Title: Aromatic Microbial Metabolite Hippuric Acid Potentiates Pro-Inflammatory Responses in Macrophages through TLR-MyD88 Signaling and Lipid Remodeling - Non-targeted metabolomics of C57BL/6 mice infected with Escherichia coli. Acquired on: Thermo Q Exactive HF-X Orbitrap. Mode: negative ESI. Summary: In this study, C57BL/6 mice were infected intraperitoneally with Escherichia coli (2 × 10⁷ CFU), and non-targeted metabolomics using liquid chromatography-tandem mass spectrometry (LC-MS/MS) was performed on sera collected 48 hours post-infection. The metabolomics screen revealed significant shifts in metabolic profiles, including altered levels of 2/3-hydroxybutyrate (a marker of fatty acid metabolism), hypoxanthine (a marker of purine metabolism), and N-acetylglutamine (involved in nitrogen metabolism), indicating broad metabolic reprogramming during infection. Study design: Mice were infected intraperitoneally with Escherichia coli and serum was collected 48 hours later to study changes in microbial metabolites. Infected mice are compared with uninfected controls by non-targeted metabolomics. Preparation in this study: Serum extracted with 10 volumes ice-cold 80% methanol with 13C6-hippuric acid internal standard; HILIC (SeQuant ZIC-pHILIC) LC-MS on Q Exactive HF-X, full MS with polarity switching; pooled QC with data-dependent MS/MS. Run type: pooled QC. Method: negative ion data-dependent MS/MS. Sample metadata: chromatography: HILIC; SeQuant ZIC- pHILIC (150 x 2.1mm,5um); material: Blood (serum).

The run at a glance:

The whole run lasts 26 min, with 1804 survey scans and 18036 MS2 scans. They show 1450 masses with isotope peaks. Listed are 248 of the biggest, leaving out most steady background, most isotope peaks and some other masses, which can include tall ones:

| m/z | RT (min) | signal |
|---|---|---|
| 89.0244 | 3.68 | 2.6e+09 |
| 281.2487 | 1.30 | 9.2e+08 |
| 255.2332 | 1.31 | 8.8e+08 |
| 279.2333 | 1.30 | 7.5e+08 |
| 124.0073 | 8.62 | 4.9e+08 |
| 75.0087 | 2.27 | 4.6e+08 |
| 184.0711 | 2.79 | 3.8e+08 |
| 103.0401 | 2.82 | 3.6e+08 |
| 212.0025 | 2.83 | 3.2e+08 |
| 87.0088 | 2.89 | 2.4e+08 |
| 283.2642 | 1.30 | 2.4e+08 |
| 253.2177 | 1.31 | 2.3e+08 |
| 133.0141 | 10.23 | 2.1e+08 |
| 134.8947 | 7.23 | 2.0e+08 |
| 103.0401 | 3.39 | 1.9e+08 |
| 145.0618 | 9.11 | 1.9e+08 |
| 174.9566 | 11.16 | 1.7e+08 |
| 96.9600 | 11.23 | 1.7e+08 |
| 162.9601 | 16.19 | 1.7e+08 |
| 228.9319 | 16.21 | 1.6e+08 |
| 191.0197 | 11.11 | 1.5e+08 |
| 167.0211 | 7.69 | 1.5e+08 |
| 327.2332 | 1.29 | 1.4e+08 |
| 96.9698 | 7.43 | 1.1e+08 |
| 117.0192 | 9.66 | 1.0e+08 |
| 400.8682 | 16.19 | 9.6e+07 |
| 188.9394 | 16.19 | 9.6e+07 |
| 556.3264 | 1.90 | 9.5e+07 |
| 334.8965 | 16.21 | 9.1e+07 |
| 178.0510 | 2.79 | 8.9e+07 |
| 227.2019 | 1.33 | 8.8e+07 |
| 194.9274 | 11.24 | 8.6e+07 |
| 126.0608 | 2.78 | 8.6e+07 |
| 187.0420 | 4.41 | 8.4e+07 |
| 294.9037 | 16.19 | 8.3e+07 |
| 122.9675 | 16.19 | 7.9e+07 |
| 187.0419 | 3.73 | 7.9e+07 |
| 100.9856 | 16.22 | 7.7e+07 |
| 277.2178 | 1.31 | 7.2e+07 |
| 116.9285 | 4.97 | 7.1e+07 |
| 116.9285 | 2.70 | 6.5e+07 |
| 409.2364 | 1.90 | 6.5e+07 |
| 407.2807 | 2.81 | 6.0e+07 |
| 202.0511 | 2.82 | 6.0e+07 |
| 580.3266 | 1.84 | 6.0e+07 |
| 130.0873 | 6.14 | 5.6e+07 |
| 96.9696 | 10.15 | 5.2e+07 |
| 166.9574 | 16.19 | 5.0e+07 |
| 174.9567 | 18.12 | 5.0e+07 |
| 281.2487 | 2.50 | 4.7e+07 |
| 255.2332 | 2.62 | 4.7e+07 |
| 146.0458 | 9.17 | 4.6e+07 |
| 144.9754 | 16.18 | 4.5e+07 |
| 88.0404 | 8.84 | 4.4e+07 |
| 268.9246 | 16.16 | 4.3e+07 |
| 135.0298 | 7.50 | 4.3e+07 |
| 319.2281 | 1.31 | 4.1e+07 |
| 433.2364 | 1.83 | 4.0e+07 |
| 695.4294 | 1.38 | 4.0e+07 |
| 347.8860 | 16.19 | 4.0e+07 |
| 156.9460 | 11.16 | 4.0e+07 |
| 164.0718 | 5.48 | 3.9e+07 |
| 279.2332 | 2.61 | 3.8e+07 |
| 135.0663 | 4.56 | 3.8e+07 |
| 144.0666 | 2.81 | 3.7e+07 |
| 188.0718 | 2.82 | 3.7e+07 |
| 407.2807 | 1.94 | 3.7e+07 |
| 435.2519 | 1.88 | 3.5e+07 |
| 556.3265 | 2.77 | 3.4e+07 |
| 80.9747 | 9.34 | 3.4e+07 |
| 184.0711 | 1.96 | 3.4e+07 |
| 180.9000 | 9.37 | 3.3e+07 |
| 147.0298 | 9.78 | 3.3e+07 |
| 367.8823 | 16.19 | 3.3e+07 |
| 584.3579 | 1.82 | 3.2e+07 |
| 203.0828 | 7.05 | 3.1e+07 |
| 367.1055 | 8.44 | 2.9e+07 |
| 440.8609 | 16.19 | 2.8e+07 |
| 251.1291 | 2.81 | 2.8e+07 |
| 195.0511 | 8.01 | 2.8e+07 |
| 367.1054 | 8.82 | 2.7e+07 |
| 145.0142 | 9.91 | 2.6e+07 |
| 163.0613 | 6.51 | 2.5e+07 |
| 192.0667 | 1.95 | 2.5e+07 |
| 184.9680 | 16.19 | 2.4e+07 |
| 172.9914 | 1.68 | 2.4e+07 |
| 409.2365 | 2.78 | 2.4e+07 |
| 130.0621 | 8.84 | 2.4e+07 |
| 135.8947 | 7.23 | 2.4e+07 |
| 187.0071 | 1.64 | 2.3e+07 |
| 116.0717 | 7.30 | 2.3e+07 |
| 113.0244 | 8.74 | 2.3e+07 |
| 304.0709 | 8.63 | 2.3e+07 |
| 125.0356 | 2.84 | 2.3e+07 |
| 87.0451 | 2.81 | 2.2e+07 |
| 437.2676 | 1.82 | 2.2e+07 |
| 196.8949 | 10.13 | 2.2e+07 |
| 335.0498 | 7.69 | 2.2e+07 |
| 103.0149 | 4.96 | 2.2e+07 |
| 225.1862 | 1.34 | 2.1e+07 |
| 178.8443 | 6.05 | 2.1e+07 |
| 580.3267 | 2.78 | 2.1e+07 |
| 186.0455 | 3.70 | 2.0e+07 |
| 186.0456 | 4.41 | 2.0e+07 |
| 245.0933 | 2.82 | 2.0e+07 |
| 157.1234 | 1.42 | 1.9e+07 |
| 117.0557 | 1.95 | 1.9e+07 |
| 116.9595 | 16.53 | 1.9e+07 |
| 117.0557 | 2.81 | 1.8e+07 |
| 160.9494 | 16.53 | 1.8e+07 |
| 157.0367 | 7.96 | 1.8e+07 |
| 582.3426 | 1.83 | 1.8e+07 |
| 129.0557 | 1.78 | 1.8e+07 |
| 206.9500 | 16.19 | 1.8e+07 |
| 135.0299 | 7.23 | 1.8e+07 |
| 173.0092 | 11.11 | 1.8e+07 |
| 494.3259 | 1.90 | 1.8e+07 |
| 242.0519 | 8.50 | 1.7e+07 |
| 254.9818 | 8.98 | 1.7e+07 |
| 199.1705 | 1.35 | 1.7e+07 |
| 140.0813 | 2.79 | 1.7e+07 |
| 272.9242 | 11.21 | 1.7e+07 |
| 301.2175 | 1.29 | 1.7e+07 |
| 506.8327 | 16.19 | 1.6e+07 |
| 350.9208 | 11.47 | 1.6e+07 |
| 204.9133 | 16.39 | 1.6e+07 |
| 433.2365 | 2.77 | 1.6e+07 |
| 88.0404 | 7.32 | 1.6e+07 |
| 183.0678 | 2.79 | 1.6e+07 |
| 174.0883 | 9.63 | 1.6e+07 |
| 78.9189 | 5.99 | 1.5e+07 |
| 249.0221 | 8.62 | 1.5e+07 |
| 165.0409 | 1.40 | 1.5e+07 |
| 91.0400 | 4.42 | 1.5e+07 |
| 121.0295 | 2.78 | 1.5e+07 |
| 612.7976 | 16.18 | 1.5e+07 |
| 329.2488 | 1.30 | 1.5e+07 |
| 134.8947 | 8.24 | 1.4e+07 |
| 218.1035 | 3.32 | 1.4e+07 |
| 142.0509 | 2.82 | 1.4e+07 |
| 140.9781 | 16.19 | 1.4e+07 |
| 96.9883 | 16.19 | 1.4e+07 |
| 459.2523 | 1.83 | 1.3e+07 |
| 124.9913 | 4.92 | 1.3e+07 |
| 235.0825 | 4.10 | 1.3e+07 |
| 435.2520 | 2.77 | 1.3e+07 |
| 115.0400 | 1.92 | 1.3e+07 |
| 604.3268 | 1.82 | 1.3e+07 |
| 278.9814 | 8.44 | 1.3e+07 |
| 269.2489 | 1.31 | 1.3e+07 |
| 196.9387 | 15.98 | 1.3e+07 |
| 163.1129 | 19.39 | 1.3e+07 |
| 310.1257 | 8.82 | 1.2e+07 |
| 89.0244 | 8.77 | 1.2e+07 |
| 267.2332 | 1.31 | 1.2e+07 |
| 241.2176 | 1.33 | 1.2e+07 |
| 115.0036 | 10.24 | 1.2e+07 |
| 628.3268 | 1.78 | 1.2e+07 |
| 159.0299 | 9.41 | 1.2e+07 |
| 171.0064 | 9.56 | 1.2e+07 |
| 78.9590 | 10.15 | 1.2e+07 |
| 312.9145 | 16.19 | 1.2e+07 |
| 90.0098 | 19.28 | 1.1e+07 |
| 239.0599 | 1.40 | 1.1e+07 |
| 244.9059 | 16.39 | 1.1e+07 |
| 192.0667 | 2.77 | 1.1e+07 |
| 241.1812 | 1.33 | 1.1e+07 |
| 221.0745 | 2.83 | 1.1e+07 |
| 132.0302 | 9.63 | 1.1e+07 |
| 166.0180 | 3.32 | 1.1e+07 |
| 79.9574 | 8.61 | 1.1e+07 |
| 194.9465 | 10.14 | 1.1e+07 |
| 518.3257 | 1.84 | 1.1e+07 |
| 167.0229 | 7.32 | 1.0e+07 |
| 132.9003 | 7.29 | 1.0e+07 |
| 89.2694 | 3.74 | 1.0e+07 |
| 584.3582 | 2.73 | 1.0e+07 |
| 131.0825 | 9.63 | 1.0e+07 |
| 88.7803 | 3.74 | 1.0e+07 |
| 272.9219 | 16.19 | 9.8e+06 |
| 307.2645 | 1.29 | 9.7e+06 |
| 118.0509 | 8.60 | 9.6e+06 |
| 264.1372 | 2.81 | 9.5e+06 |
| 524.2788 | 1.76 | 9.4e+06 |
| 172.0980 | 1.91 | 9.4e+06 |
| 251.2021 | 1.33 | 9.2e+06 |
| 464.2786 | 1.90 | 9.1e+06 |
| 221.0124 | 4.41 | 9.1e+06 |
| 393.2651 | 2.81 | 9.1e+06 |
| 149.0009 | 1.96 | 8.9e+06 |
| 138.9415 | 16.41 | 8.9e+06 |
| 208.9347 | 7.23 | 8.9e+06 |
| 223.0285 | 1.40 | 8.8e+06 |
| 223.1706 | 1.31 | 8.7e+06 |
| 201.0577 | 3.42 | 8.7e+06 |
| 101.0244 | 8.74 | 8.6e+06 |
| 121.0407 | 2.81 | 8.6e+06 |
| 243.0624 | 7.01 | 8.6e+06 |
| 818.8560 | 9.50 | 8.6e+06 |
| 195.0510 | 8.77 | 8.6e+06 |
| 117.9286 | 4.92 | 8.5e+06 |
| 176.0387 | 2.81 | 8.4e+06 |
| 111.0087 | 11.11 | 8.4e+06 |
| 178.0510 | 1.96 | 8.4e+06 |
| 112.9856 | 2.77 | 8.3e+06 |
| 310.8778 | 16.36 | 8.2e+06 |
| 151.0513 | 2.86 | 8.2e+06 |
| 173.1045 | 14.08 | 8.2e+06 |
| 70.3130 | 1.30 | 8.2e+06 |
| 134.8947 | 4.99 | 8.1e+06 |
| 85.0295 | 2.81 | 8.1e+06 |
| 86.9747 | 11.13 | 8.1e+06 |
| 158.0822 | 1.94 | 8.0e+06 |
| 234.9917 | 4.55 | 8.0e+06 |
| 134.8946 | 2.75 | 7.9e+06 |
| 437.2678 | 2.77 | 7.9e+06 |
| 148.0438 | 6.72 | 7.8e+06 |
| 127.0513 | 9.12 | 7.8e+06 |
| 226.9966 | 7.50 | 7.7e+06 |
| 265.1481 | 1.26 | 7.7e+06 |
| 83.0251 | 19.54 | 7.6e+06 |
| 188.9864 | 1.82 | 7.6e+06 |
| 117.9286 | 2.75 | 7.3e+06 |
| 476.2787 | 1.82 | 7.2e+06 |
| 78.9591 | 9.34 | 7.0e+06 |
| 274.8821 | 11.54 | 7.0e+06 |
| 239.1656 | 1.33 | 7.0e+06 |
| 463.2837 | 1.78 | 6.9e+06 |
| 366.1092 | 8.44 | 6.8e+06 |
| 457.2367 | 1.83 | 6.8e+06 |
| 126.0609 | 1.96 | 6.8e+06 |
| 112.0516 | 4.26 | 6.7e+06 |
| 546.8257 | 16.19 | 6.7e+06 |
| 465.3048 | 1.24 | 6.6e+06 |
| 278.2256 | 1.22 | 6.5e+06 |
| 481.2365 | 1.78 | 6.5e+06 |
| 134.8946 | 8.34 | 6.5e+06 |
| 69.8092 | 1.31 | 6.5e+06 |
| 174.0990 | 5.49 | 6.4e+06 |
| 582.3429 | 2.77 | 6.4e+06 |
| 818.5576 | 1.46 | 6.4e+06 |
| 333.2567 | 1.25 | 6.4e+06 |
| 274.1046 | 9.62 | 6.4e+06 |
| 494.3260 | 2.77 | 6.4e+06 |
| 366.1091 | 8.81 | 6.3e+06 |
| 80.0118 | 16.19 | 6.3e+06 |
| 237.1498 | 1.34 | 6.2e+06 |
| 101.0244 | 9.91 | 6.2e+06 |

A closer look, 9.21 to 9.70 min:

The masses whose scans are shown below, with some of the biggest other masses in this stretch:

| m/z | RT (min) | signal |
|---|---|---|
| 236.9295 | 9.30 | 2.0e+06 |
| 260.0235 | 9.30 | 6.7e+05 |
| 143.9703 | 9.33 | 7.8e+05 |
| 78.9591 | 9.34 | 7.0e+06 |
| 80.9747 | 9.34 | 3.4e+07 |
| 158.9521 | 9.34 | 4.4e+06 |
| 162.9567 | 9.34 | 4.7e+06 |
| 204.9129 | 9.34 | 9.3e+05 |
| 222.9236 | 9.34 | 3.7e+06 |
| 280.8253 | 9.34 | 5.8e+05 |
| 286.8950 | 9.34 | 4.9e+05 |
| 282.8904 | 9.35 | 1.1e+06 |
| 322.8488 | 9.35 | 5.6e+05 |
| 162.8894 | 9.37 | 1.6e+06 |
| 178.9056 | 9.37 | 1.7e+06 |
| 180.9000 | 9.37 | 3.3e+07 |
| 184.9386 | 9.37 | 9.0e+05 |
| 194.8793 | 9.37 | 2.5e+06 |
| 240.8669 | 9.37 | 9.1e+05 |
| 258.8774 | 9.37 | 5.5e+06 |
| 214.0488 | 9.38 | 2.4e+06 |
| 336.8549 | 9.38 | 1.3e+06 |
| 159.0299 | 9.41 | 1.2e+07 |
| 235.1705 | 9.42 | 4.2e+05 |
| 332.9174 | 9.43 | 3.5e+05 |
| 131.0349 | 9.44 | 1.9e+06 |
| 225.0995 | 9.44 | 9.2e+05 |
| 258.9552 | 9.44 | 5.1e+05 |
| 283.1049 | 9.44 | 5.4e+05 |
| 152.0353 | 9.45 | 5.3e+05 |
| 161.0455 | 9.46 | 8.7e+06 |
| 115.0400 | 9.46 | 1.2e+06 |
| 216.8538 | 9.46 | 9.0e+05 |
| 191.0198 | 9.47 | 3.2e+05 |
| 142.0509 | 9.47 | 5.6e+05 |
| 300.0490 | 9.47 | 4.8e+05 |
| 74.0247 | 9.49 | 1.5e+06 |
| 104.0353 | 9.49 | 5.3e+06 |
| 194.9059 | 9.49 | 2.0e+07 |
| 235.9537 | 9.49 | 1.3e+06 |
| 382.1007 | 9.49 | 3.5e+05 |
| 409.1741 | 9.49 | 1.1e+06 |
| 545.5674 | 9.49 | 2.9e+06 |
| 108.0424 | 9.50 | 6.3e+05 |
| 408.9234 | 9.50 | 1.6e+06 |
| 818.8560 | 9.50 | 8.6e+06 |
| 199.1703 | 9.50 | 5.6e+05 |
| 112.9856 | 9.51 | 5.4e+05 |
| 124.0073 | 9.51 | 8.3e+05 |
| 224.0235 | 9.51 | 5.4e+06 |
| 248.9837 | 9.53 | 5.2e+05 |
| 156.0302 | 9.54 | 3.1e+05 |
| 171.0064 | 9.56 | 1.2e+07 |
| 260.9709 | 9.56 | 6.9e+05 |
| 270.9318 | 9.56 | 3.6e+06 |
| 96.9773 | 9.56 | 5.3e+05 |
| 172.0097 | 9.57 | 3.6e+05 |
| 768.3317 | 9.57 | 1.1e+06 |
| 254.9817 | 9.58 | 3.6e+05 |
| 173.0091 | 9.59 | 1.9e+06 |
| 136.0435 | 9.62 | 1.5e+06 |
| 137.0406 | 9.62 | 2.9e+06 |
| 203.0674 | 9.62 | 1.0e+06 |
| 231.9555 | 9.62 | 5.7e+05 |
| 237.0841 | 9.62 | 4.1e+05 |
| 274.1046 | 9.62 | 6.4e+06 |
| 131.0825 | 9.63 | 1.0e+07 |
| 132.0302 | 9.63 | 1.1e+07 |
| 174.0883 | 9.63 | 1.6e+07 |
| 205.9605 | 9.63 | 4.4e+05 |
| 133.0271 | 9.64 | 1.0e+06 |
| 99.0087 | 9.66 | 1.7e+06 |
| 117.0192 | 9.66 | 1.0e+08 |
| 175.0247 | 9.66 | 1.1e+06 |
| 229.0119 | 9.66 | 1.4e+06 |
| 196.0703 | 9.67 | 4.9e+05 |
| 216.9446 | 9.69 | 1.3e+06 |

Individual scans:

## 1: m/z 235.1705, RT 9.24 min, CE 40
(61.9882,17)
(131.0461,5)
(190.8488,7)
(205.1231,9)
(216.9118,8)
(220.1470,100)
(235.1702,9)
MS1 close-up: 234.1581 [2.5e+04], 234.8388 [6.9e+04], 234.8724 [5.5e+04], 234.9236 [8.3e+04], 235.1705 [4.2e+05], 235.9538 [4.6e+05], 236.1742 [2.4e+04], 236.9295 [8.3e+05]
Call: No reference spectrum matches. Ranked ion formulas (unconfirmed): C15H23O2- 0.49.

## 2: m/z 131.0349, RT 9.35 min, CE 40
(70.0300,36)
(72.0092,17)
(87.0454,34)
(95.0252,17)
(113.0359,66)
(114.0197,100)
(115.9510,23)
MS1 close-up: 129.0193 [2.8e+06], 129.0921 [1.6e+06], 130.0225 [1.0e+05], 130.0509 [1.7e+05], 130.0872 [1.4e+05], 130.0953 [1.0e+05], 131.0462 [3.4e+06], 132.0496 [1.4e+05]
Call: The ion is C5H7O4-. Much of the strong signal is not assigned to this ion. The spectrum may be mixed.

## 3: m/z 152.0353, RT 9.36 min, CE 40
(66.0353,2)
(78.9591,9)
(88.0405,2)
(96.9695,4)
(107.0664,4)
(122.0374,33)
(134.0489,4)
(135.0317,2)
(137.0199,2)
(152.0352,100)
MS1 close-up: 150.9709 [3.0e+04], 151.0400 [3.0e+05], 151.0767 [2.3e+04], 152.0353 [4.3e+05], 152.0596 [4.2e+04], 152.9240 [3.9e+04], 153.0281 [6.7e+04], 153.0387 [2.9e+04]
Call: C7H6NO3-; most likely C7H7NO3 as [M-H]-. No structure assigned.

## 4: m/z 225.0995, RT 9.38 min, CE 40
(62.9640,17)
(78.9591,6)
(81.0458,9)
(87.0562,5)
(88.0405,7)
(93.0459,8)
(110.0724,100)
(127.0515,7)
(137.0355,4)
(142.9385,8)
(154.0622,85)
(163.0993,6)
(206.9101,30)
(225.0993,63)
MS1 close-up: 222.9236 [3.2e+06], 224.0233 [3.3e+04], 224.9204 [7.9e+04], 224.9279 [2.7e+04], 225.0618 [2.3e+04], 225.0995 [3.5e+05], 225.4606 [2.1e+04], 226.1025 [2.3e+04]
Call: C9H13N4O3-; most likely C9H14N4O3 as [M-H]-. No structure assigned. Class: Carboxylic acids and derivatives.
Structure candidates for C9H14N4O3 [M-H]-, most likely first: Alanylhistidine, CC(N)C(=O)NC(Cc1cnc[nH]1)C(=O)O (42%) | Carnosine, NCCC(=O)NC(Cc1cnc[nH]1)C(=O)O (34%) | none of these (24%)
Peaks: 225.0993: C9H13N4O3- precursor | 163.0993: C8H11N4- (CH2O3 lost) | 154.0622: C6H8N3O2- (C3H5NO lost) | 137.0355: C6H5N2O2- (C3H8N2O lost) | 127.0515: C5H7N2O2- (C4H6N2O lost) | 110.0724: C5H8N3- | 93.0459: C5H5N2- | 88.0405: C3H6NO2- | 87.0562: C3H7N2O- | 81.0458: C4H5N2-

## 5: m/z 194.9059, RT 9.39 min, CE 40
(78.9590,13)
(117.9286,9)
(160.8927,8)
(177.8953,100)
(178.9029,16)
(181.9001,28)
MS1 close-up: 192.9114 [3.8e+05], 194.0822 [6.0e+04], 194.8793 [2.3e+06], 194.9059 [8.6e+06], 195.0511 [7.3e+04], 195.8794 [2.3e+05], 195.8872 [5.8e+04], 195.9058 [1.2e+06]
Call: Reads as inorganic or metal-containing ion.

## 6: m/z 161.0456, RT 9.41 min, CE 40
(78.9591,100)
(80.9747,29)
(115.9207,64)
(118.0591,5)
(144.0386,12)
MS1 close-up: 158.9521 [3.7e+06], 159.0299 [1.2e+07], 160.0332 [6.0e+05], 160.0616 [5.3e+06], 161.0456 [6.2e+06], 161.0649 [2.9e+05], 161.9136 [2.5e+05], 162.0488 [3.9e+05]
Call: Best ion formula, uncertain: C6H9O5-. Much of the strong signal is not assigned to this ion.

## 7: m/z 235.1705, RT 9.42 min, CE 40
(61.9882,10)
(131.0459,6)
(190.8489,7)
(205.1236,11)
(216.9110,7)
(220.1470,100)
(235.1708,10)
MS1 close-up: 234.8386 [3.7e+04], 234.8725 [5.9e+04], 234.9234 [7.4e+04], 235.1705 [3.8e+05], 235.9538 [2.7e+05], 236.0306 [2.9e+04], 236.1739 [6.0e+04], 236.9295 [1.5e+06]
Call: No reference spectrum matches. Ranked ion formulas (unconfirmed): C15H23O2- 0.79.

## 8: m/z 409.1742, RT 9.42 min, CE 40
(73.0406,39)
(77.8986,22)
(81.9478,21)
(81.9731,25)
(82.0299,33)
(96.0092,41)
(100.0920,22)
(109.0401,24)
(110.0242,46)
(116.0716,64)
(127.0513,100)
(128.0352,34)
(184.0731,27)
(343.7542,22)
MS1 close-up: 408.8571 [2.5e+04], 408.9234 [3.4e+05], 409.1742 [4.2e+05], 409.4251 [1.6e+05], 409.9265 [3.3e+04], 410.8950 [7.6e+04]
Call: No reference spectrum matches. No confident formula. The spectrum may be mixed.

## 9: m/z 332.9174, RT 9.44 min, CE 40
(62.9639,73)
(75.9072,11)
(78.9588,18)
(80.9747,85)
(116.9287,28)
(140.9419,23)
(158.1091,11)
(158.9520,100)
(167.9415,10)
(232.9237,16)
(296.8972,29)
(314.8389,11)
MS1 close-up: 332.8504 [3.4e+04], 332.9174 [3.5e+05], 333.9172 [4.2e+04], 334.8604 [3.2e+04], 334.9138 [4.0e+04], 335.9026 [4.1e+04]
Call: Reads as inorganic or metal-containing ion.

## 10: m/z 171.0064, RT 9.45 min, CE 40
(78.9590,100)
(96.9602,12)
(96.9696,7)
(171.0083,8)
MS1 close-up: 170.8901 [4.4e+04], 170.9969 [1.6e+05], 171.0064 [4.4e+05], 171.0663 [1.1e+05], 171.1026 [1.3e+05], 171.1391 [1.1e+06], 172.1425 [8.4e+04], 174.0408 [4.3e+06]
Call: C3H8O6P-; most likely C3H9O6P as [M-H]-. No structure assigned.
Structure candidates for C3H9O6P [M-H]-, most likely first: Glycerol 3-phosphate, O=P(O)(O)OCC(O)CO (27%) | Glycerol 2-phosphate, O=P(O)(O)OC(CO)CO (23%) | none of these (50%)
Peaks: 171.0083: C3H8O6P- precursor | 96.9696: H2O4P- (C3H6O2 lost) | 78.9590: O3P- (C3H8O3 lost)

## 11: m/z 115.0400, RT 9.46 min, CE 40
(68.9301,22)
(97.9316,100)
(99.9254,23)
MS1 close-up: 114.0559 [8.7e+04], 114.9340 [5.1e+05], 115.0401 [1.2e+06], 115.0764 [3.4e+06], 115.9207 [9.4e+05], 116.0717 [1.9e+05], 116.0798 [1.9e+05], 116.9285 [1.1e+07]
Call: Best ion formula, uncertain: C5H7O3-. The spectrum may be mixed.

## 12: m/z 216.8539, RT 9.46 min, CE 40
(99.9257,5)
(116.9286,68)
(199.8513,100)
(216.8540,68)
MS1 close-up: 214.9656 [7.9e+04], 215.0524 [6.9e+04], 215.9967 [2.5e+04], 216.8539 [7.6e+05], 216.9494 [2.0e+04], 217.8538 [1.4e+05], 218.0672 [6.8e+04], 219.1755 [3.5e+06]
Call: Reads as inorganic or metal-containing ion.

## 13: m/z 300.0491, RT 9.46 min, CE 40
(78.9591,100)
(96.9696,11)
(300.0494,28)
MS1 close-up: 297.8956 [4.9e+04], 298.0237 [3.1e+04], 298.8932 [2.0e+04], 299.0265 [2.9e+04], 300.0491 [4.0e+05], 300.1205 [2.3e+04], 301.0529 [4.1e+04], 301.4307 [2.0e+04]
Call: C8H15NO9P-; most likely C8H16NO9P as [M-H]-. No structure assigned. Class: Organooxygen compounds.
Structure candidates for C8H16NO9P [M-H]-, most likely first: N-Acetyl-glucosamine 1-phosphate, CC(=O)NC1C(OP(=O)(O)O)OC(CO)C(O)C1O (28%) | N-Acetyl-D-Glucosamine 6-Phosphate, CC(=O)NC1C(O)OC(COP(=O)(O)O)C(O)C1O (5%) | none of these (67%)
Peaks: 300.0494: C8H15NO9P- precursor | 96.9696: H2O4P- | 78.9591: O3P-

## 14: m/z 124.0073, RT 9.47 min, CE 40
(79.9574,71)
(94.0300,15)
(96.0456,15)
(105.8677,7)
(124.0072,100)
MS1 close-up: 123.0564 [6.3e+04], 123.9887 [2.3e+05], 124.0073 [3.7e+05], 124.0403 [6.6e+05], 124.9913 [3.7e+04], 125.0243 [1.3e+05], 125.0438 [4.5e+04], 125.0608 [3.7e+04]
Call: The ion is C2H6NO3S-. Class: Organic sulfonic acids and derivatives. May be an in-source fragment.

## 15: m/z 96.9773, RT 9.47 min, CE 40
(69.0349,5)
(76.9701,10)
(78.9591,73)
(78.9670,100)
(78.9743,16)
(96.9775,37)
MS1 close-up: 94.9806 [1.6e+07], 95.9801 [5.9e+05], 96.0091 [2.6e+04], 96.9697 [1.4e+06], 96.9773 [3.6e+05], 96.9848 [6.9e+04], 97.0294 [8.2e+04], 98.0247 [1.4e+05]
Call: Reads as inorganic or metal-containing ion. The spectrum may be mixed.

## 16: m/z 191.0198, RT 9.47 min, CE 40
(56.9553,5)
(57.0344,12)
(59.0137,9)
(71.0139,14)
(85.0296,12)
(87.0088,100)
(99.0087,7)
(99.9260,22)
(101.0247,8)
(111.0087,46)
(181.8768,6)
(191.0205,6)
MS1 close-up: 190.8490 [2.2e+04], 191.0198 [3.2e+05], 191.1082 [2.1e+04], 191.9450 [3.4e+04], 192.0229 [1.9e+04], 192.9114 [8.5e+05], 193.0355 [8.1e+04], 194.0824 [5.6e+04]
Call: C6H7O7-; most likely C6H8O7 as [M-H]-. No structure assigned.
Structure candidates for C6H8O7 [M-H]-, most likely first: O=C(O)C(=O)C(=O)C(O)C(O)CO (38%) | none of these (62%)
Peaks: 191.0205: C6H7O7- precursor | 111.0087: C5H3O3- (CH4O4 lost) | 101.0247: C4H5O3- (C2H2O4 lost) | 99.0087: C4H3O3- (C2H4O4 lost) | 87.0088: C3H3O3- | 85.0296: C4H5O2- | 71.0139: C3H3O2- | 59.0137: C2H3O2- | 57.0344: C3H5O-

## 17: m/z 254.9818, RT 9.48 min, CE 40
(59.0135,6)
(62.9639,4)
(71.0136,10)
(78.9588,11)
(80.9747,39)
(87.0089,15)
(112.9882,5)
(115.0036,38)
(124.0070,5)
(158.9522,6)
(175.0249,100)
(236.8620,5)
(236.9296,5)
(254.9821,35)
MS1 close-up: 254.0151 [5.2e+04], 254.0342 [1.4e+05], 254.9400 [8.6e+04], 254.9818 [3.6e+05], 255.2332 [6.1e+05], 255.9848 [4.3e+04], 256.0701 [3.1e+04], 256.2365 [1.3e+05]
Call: C6H7O9S-; most likely C6H8O9S as [M-H]-. No structure assigned.
Structure candidates for C6H8O9S [M-H]-, most likely first: ascorbic acid 2-sulfate, O=C1OC(C(O)CO)C(O)=C1OS(=O)(=O)O (16%) | Ascorbic acid 3-sulfate, O=C1OC(C(O)CO)C(OS(=O)(=O)O)=C1O (13%) | none of these (71%)
Peaks: 254.9821: C6H7O9S- precursor | 175.0249: C6H7O6- (SO3 lost) | 115.0036: C4H3O4- | 112.9882: C4HO4- | 87.0089: C3H3O3- | 71.0136: C3H3O2- | 59.0135: C2H3O2-

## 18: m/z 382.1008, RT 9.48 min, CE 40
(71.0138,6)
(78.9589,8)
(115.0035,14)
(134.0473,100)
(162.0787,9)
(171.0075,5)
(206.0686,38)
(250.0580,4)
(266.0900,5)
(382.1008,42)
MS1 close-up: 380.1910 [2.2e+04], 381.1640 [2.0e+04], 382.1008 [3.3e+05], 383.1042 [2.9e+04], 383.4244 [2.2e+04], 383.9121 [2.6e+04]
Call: C14H17N5O8, seen as [M-H]-. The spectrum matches S-N6-succinyladenosine, O=C(O)CC(Nc1ncnc2c1ncn2C1OC(CO)C(O)C1O)C(=O)O (MSI level 2). (Purine nucleosides).
Peaks: 382.1008: C14H16N5O8- precursor | 266.0900: C10H12N5O4- | 250.0580: C9H8N5O4- | 206.0686: C8H8N5O2- | 162.0787: C7H8N5- | 134.0473: C5H4N5- deprotonated adenine | 115.0035: C4H3O4- | 71.0138: C3H3O2-

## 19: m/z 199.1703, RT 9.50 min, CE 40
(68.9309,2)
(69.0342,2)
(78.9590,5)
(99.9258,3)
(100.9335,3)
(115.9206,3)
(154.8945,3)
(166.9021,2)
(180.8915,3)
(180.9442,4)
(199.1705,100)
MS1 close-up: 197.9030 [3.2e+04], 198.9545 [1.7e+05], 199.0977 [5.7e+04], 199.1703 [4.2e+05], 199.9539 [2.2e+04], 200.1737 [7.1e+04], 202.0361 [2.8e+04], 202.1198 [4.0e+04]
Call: C12H23O2-; most likely C12H24O2 as [M-H]-. No structure assigned.

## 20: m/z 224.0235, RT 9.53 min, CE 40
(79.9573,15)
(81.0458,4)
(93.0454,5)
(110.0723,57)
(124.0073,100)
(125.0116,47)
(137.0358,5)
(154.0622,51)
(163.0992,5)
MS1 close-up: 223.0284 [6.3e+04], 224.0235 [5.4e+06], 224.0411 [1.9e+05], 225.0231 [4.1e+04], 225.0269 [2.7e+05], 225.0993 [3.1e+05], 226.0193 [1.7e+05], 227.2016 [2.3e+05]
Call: C6H10NO6S-; most likely C6H11NO6S as [M-H]-. No structure assigned.
Structure candidates for C6H11NO6S [M-H]-, most likely first: succinoyltaurine, O=C(O)CCC(=O)NCCS(=O)(=O)O (41%) | none of these (59%)
Peaks: 124.0073: C2H6NO3S-

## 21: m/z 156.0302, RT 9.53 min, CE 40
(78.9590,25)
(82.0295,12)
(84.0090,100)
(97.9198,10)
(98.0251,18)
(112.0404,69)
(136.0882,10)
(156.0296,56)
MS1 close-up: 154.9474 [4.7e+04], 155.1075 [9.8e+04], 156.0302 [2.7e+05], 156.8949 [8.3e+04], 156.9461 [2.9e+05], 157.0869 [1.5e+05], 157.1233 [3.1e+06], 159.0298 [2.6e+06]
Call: The ion is C6H6NO4-.
Peaks: 156.0296: C6H6NO4- precursor | 112.0404: C5H6NO2- (CO2 lost) | 98.0251: C4H4NO2- (C2H2O2 lost) | 84.0090: C3H2NO2- (C3H4O2 lost) | 82.0295: C4H4NO- (C2H2O3 lost)

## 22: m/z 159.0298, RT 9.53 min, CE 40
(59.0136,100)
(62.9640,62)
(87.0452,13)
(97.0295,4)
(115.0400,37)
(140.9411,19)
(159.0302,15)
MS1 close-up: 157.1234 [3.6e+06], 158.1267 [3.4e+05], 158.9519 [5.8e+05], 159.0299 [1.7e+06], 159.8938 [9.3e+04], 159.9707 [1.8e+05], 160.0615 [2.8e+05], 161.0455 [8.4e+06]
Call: The ion is C6H7O5-. Class: Keto acids and derivatives.
Peaks: 159.0302: C6H7O5- precursor | 115.0400: C5H7O3- (CO2 lost) | 97.0295: C5H5O2- (CH2O3 lost) | 87.0452: C4H7O2- (C2O3 lost) | 59.0136: C2H3O2-

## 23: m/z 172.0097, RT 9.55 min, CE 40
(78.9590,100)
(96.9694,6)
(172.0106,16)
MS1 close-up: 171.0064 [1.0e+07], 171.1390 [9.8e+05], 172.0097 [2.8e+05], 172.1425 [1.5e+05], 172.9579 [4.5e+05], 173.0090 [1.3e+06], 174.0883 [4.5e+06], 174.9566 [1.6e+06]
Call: The ion is C3H8O6P-. The selected precursor is its M+1 isotope peak.

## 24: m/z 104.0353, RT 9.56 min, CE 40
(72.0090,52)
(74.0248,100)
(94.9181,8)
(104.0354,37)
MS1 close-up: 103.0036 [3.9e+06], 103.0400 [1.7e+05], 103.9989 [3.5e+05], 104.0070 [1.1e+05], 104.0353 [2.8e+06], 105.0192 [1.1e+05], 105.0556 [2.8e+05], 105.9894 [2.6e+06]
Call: The ion is C3H6NO3-. Class: Carboxylic acids and derivatives.
Peaks: 104.0354: C3H6NO3- precursor | 74.0248: C2H4NO2- (CH2O lost) | 72.0090: C2H2NO2- (CH4O lost)

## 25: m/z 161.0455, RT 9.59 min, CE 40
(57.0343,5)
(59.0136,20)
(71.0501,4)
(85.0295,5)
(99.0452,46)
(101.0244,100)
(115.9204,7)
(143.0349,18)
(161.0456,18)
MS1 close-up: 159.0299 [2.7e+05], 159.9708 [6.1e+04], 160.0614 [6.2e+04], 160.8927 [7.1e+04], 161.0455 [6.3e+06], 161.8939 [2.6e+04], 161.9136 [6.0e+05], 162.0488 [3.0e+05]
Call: The ion is C6H9O5-.
Peaks: 161.0456: C6H9O5- precursor | 143.0349: C6H7O4- (H2O lost) | 101.0244: C4H5O3- (C2H4O2 lost) | 99.0452: C5H7O2- (CH2O3 lost) | 85.0295: C4H5O2- (C2H4O3 lost) | 71.0501: C4H7O- (C2H2O4 lost) | 59.0136: C2H3O2- | 57.0343: C3H5O-

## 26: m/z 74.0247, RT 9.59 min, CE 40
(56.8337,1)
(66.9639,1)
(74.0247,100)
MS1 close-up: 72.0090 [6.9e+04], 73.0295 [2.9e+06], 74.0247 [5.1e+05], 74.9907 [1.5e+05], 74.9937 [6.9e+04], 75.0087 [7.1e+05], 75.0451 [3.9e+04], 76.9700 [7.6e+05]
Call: Elutes with scan 24, which has this ion among its fragments, so it may be a piece formed before the scan. From this scan alone: The ion is C2H4NO2-. May be an in-source fragment.

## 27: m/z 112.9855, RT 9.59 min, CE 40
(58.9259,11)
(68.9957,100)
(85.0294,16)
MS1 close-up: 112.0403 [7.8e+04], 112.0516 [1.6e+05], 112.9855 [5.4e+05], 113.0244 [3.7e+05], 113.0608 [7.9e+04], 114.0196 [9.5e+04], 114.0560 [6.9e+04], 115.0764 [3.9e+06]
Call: [M-H]- of C2HF3O2, probably Trifluoroacetic acid, O=C(O)C(F)(F)F. Class: Carboxylic acids and derivatives.
Structure candidates for C2HF3O2 [M-H]-, most likely first: Trifluoroacetic acid, O=C(O)C(F)(F)F (76%) | none of these (24%)
Peaks: 68.9957: CF3- (CO2 lost)

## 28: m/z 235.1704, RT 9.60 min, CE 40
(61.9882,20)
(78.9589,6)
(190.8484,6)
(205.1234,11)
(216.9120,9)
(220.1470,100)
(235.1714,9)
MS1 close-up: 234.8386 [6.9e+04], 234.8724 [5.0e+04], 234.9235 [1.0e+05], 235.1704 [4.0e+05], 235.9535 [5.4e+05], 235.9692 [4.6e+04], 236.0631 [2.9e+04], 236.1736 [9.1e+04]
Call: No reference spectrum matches. Ranked ion formulas (unconfirmed): C15H23O2- 0.66.

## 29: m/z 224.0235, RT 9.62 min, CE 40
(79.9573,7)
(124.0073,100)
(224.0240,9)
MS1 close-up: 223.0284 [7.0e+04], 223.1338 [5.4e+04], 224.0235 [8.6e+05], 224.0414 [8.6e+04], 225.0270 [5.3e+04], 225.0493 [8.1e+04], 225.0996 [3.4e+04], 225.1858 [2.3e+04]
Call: C6H10NO6S-; most likely C6H11NO6S as [M-H]-. No structure assigned.
Structure candidates for C6H11NO6S [M-H]-, most likely first: succinoyltaurine, O=C(O)CCC(=O)NCCS(=O)(=O)O (13%) | none of these (87%)
Peaks: 224.0240: C6H10NO6S- precursor | 124.0073: C2H6NO3S-

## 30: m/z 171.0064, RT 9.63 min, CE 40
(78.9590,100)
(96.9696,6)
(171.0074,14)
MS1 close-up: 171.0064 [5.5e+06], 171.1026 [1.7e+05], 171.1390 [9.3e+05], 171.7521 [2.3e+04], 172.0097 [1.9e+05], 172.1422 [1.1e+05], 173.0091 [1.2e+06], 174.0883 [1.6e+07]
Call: C3H8O6P-; most likely C3H9O6P as [M-H]-. No structure assigned.
Structure candidates for C3H9O6P [M-H]-, most likely first: Glycerol 3-phosphate, O=P(O)(O)OCC(O)CO (27%) | Glycerol 2-phosphate, O=P(O)(O)OC(CO)CO (23%) | none of these (50%)
Peaks: 171.0074: C3H8O6P- precursor | 96.9696: H2O4P- (C3H6O2 lost) | 78.9590: O3P- (C3H8O3 lost)

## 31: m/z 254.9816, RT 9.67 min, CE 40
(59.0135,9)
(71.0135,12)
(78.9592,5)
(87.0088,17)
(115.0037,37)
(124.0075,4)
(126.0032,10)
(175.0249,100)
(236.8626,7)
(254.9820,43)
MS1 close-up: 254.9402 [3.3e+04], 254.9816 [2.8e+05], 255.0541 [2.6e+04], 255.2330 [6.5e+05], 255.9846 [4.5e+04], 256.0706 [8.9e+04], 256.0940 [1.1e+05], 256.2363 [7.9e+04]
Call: C6H7O9S-; most likely C6H8O9S as [M-H]-. No structure assigned.
Structure candidates for C6H8O9S [M-H]-, most likely first: ascorbic acid 2-sulfate, O=C1OC(C(O)CO)C(O)=C1OS(=O)(=O)O (17%) | Ascorbic acid 3-sulfate, O=C1OC(C(O)CO)C(OS(=O)(=O)O)=C1O (13%) | none of these (70%)
Peaks: 254.9820: C6H7O9S- precursor | 175.0249: C6H7O6- (SO3 lost) | 115.0037: C4H3O4- | 87.0088: C3H3O3- | 71.0135: C3H3O2- | 59.0135: C2H3O2-

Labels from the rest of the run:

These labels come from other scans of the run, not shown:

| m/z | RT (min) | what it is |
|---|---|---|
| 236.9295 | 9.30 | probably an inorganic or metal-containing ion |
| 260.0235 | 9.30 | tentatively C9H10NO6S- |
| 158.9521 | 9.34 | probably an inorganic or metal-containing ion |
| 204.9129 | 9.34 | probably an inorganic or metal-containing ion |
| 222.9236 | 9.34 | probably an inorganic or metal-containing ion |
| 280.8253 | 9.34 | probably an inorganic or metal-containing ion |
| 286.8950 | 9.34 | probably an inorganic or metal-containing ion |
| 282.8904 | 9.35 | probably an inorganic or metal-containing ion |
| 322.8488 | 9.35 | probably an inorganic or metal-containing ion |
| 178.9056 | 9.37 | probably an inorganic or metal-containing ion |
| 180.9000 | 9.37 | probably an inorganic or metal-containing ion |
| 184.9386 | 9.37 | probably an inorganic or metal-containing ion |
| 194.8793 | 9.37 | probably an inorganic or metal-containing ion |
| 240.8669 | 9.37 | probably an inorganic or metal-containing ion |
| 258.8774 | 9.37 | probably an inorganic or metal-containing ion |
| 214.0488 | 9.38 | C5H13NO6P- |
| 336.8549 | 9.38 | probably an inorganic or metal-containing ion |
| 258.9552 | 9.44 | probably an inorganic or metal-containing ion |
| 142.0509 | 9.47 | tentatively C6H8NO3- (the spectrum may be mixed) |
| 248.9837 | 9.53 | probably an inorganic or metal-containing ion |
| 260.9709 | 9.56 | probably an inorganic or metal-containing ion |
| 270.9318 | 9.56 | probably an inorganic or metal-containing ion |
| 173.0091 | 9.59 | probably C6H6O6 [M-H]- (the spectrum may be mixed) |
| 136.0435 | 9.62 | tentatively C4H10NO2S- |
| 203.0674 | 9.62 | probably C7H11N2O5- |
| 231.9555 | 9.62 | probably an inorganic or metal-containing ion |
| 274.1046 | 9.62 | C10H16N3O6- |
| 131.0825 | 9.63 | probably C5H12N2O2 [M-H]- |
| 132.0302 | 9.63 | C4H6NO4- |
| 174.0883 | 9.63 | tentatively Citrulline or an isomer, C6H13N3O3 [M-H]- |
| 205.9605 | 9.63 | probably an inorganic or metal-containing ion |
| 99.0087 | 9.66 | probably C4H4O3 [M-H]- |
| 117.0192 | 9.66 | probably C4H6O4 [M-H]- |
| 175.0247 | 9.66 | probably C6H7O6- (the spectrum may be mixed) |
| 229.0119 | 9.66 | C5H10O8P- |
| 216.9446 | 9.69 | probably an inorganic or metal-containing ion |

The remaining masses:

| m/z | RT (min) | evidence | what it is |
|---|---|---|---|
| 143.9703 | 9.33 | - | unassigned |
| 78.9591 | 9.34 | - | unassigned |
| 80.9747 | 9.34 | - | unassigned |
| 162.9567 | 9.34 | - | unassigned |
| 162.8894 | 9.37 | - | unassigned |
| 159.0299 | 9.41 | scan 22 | C6H7O5- |
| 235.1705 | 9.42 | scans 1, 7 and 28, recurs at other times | unassigned (perhaps background, or a peak's tail) |
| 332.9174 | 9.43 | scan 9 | probably an inorganic or metal-containing ion |
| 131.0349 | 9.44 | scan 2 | probably C5H7O4- (the spectrum may be mixed) |
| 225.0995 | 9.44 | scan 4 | probably C9H14N4O3 [M-H]- |
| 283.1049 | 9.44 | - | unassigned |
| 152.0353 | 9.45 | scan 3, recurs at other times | probably C7H7NO3 [M-H]- (perhaps background, or a peak's tail) |
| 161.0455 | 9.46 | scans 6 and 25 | tentatively C6H9O5- (the spectrum may be mixed) |
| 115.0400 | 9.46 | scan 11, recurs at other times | tentatively C5H7O3- (the spectrum may be mixed) (perhaps background, or a peak's tail) |
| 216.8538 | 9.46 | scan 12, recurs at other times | probably an inorganic or metal-containing ion (perhaps background, or a peak's tail) |
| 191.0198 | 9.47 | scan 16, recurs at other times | probably C6H8O7 [M-H]- (perhaps background, or a peak's tail) |
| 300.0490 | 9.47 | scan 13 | probably C8H16NO9P [M-H]- |
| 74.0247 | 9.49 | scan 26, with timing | C2H4NO2-, probably an in-source fragment of the molecule that gives 104.0353 (C3H6NO3-) |
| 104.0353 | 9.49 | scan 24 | C3H6NO3- |
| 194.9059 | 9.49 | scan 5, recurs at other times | probably an inorganic or metal-containing ion (perhaps background, or a peak's tail) |
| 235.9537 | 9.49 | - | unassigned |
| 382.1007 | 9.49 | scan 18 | putatively S-N6-succinyladenosine, C14H17N5O8 [M-H]- |
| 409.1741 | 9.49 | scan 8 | unassigned |
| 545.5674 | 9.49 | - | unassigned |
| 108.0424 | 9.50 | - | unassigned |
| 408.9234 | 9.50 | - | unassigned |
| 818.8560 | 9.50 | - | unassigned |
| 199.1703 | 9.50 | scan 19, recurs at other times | probably C12H24O2 [M-H]- (perhaps background, or a peak's tail) |
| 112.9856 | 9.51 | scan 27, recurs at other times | likely Trifluoroacetic acid, C2HF3O2 [M-H]-, usually a lab contaminant (perhaps background, or a peak's tail) |
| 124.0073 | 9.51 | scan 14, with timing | C2H6NO3S-, probably an in-source fragment of the molecule that gives 224.0235 (C6H11NO6S) |
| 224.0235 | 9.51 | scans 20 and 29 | probably C6H11NO6S [M-H]- |
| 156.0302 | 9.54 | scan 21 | C6H6NO4- |
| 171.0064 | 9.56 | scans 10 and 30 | probably C3H9O6P [M-H]- |
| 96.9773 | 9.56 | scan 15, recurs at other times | probably an inorganic or metal-containing ion (perhaps background, or a peak's tail) |
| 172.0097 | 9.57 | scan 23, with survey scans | probably an isotope peak of 171.0064 |
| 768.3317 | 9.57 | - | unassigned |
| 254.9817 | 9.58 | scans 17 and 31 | probably C6H8O9S [M-H]- |
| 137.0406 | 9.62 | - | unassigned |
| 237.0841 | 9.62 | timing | probably [M+NO3]- of the molecule that gives 174.0883 (tentatively Citrulline or an isomer) |
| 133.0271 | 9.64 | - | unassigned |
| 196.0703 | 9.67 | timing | probably [M+Na-2H]- of the molecule that gives 174.0883 (tentatively Citrulline or an isomer) |

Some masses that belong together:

- At 9.51 min, 2 masses probably come from one molecule, C6H11NO6S: 224.0235 [M-H]- and 124.0073 fragment.
- At 9.63 min, 3 masses probably come from one molecule, tentatively Citrulline or an isomer (C6H13N3O3): 174.0883 [M-H]-, 237.0841 [M+NO3]- and 196.0703 [M+Na-2H]-.